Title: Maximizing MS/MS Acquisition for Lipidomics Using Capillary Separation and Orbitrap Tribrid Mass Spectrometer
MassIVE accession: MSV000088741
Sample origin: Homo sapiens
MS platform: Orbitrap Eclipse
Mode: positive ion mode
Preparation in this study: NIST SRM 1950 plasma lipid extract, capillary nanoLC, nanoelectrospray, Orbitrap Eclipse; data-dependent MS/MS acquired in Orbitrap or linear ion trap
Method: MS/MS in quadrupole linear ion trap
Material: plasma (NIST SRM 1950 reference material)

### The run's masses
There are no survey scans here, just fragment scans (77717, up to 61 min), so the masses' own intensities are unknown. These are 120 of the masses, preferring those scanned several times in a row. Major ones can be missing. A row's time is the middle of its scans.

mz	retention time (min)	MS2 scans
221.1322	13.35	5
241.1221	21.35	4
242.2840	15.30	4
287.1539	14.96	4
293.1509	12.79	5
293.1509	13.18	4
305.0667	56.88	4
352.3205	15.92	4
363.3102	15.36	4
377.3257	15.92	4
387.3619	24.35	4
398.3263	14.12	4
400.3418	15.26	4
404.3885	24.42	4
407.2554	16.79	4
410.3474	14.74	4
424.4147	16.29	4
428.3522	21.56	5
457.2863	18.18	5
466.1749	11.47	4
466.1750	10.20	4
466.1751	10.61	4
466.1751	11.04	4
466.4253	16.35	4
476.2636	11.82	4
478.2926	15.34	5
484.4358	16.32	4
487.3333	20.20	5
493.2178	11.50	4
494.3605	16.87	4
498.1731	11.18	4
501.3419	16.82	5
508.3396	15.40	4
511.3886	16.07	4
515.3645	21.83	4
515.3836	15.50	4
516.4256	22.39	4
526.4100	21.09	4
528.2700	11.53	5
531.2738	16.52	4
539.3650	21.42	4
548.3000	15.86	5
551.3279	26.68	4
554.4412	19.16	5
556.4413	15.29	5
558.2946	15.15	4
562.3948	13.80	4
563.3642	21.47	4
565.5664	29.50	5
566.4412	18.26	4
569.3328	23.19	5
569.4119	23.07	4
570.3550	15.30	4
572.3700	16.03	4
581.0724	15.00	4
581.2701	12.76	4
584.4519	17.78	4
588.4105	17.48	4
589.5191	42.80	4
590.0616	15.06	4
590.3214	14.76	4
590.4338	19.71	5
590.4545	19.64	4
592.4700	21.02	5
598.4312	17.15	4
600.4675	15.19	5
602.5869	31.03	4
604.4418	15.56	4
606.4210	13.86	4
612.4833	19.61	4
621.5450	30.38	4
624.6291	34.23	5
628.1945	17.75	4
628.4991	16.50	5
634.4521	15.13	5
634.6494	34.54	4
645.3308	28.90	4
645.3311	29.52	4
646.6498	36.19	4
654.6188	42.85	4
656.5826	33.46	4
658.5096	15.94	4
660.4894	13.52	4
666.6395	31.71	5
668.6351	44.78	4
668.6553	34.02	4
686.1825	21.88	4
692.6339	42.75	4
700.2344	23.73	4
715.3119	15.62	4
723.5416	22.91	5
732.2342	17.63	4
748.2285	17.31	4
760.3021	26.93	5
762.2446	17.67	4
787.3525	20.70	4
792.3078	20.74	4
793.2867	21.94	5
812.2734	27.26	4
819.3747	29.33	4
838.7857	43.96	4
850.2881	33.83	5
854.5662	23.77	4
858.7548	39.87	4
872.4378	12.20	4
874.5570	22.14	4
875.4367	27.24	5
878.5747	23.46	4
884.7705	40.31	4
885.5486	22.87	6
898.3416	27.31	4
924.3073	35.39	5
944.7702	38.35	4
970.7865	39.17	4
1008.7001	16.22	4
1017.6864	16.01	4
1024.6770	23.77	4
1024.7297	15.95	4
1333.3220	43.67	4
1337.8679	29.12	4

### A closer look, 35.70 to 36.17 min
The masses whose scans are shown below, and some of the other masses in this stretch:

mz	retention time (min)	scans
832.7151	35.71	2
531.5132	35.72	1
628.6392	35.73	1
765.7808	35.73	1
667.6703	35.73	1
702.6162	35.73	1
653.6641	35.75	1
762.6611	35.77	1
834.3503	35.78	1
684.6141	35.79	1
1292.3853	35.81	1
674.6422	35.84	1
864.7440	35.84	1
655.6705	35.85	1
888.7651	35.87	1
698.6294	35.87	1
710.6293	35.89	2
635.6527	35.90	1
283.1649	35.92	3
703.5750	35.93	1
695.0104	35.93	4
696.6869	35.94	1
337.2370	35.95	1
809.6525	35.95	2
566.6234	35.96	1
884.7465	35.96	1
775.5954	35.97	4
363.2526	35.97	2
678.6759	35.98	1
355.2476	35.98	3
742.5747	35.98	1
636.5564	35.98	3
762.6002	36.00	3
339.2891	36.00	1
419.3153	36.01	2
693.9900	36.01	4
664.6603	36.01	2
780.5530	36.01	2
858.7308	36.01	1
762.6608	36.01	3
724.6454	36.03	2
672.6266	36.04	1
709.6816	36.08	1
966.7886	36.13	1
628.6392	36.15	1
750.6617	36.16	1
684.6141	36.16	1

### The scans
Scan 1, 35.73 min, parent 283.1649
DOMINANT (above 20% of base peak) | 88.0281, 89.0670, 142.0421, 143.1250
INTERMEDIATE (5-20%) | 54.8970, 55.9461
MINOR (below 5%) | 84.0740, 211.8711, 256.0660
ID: Tentative composition C14H23N2O4+. A better scan would help confirm this.

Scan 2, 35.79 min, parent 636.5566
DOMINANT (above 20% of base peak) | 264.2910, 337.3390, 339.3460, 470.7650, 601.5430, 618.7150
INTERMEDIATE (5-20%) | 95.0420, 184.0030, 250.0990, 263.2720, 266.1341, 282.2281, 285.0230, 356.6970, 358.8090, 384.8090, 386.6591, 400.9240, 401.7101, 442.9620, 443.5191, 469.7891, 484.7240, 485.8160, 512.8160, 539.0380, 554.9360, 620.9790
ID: Tentative composition C39H74NO5+. A better scan would help confirm this. Much of the strong signal is not assigned to this ion.

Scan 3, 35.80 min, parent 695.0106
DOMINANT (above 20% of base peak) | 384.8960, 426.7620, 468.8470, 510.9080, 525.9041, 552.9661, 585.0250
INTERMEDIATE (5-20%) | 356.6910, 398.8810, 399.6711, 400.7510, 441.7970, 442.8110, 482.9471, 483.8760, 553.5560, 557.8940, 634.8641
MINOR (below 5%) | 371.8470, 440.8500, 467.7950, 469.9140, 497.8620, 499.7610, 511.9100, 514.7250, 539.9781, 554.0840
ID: Reads as inorganic or metal-containing ion. (p = 0.65)

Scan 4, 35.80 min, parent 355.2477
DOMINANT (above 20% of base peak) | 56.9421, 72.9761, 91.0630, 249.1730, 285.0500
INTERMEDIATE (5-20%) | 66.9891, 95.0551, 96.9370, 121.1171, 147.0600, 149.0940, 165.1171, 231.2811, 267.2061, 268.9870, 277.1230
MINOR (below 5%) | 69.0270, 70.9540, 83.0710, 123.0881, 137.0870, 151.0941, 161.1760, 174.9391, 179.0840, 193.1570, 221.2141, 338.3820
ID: Tentative composition C20H35O5+. This ion alone may not settle the call. Much of the strong signal is not assigned to this ion.

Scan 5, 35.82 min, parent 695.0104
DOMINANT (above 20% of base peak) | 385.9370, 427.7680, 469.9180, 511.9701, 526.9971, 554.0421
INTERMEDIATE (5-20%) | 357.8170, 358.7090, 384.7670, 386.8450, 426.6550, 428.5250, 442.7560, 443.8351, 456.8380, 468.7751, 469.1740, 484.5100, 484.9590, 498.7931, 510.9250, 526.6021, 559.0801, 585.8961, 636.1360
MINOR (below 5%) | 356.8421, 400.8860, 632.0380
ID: Reads as inorganic or metal-containing ion. (p = 0.65)

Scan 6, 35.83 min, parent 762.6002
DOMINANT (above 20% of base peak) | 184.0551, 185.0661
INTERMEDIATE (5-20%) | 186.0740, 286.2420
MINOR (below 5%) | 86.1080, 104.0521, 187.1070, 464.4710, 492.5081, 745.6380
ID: Tentative composition C42H85NO8P+. Much of the strong signal is not assigned to this ion.

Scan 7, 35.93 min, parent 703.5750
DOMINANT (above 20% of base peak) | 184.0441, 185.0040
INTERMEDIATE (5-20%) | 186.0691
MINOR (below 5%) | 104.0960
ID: Tentative composition C39H80N2O6P+. A better scan would help confirm this. (p = 0.88)

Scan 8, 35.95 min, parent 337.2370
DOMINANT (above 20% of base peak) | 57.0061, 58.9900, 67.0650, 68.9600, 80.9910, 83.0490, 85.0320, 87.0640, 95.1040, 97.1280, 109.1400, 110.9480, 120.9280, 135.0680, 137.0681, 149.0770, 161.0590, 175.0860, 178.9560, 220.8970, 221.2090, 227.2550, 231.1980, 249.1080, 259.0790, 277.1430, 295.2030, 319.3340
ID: Tentative composition C20H33O4+. Much of the strong signal is not assigned to this ion.

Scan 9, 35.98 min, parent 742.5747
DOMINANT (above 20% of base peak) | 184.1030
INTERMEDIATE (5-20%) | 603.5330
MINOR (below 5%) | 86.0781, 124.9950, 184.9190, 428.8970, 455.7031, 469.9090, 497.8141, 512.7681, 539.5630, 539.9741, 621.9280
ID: Tentative composition C42H81NO7P+. Much of the strong signal is not assigned to this ion.

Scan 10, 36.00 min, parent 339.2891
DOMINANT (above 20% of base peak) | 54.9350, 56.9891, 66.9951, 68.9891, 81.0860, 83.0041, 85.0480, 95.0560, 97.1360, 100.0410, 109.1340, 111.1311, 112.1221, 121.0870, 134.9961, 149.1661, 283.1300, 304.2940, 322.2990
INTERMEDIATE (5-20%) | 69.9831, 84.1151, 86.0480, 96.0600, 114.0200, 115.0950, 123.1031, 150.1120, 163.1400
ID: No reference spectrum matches. No confident formula.

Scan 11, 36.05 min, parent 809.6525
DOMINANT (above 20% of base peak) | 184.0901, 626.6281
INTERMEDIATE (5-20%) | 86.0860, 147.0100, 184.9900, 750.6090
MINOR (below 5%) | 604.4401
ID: Tentative composition C47H90N2O6P+. A better scan would help confirm this.

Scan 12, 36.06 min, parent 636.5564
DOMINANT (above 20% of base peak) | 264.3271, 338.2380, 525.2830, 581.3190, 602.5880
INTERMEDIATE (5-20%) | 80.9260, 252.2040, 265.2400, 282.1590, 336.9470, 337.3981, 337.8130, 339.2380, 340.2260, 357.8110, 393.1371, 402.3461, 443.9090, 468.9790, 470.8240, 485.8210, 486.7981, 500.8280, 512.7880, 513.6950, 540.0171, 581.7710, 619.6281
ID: Tentative composition C39H74NO5+. A better scan would help confirm this. Much of the strong signal is not assigned to this ion.

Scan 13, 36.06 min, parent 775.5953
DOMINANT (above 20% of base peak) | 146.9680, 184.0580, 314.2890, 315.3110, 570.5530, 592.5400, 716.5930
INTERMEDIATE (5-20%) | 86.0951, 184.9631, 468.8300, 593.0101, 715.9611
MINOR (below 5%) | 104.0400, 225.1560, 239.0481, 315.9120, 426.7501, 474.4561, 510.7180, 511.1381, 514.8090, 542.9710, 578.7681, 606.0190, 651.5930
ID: Tentative composition C42H84N2O8P+.

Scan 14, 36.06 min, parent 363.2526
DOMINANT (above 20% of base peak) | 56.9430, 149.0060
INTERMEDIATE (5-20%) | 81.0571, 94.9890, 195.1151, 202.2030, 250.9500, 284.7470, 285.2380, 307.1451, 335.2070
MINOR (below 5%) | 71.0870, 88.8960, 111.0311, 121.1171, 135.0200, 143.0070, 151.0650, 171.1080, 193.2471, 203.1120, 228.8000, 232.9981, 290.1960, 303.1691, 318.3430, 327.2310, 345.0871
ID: Tentative composition C22H35O4+. A better scan would help confirm this. Much of the strong signal is not assigned to this ion.

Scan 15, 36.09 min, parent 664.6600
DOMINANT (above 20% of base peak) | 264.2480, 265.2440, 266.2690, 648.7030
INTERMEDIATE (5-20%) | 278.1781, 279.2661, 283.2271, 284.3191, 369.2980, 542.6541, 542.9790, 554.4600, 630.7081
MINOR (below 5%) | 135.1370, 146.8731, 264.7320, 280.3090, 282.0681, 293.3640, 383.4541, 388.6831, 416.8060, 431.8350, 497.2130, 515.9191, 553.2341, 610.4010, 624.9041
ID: Tentative composition C43H86NO3+. A better scan would help confirm this. Much of the strong signal is not assigned to this ion.

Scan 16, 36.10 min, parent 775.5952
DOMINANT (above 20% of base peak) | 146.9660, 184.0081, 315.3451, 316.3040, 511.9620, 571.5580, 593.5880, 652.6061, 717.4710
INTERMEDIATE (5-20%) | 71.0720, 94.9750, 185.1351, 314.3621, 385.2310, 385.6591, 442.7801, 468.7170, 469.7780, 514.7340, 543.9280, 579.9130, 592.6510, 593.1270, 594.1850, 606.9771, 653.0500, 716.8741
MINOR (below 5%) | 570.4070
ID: Probably PC 34:2, C42H80NO8P, as [M+NH4]+.

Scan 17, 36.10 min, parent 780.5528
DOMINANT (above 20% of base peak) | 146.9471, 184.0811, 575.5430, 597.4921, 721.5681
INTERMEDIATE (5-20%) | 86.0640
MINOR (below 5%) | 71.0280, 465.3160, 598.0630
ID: Tentative composition C44H79NO8P+. A better scan would help confirm this.

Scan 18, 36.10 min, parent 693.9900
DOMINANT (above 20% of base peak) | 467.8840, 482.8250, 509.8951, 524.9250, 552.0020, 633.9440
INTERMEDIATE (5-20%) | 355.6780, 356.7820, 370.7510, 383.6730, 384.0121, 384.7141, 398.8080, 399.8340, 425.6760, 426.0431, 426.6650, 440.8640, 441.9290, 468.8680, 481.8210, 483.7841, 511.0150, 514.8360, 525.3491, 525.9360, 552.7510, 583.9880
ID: Reads as inorganic or metal-containing ion. (p = 0.65)

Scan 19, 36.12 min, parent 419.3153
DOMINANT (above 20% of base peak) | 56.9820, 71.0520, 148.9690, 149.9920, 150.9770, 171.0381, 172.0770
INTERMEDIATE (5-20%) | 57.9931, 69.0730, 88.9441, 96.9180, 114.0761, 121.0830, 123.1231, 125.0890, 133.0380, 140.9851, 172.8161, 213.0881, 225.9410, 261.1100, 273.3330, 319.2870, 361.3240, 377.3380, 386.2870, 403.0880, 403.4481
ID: Tentative composition C26H43O4+. Much of the strong signal is not assigned to this ion.

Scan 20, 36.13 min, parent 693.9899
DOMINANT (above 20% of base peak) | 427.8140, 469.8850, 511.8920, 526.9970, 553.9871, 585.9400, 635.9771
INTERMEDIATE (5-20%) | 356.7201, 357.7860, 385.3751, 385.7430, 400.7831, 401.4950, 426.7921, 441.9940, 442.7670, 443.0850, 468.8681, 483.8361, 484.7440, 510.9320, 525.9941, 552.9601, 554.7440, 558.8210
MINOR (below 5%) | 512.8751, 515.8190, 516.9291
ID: Reads as inorganic or metal-containing ion. (p = 0.65)

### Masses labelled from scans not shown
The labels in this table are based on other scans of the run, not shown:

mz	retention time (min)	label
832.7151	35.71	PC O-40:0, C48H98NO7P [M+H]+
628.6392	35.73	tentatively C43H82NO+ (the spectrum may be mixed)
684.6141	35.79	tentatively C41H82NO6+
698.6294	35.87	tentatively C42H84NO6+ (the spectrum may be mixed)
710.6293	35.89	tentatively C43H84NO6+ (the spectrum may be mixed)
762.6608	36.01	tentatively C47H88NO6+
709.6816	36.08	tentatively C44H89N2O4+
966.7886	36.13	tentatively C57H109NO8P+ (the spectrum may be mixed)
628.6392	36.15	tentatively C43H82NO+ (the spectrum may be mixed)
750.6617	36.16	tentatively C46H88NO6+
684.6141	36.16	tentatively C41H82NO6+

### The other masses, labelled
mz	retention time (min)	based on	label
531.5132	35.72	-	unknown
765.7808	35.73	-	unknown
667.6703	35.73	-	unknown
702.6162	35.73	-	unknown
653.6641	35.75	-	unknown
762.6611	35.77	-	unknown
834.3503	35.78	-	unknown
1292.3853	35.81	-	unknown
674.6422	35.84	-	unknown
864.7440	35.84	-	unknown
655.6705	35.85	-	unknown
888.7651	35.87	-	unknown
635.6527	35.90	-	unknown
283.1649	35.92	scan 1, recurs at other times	tentatively C14H23N2O4+ (perhaps background, or a peak's tail)
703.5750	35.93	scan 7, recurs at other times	tentatively C39H80N2O6P+ (perhaps background, or a peak's tail)
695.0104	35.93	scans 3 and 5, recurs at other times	probably an inorganic or metal-containing ion (perhaps background, or a peak's tail)
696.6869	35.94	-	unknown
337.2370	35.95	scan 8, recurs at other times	tentatively C20H33O4+ (the spectrum may be mixed) (perhaps background, or a peak's tail)
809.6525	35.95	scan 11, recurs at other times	tentatively C47H90N2O6P+ (perhaps background, or a peak's tail)
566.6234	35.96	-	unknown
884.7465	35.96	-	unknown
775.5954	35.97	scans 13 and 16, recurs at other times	likely PC 34:2, C42H80NO8P [M+NH4]+ (perhaps background, or a peak's tail)
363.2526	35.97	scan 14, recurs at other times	tentatively C22H35O4+ (the spectrum may be mixed) (perhaps background, or a peak's tail)
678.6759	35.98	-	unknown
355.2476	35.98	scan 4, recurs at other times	tentatively C20H35O5+ (the spectrum may be mixed) (perhaps background, or a peak's tail)
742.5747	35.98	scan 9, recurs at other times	tentatively C42H81NO7P+ (the spectrum may be mixed) (perhaps background, or a peak's tail)
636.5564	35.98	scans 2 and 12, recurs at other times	tentatively C39H74NO5+ (the spectrum may be mixed) (perhaps background, or a peak's tail)
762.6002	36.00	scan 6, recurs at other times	tentatively C42H85NO8P+ (the spectrum may be mixed) (perhaps background, or a peak's tail)
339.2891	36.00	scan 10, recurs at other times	unknown (perhaps background, or a peak's tail)
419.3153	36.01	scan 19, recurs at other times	tentatively C26H43O4+ (the spectrum may be mixed) (perhaps background, or a peak's tail)
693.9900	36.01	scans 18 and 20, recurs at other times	probably an inorganic or metal-containing ion (perhaps background, or a peak's tail)
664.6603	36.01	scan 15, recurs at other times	tentatively C43H86NO3+ (the spectrum may be mixed) (perhaps background, or a peak's tail)
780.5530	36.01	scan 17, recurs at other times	tentatively C44H79NO8P+ (perhaps background, or a peak's tail)
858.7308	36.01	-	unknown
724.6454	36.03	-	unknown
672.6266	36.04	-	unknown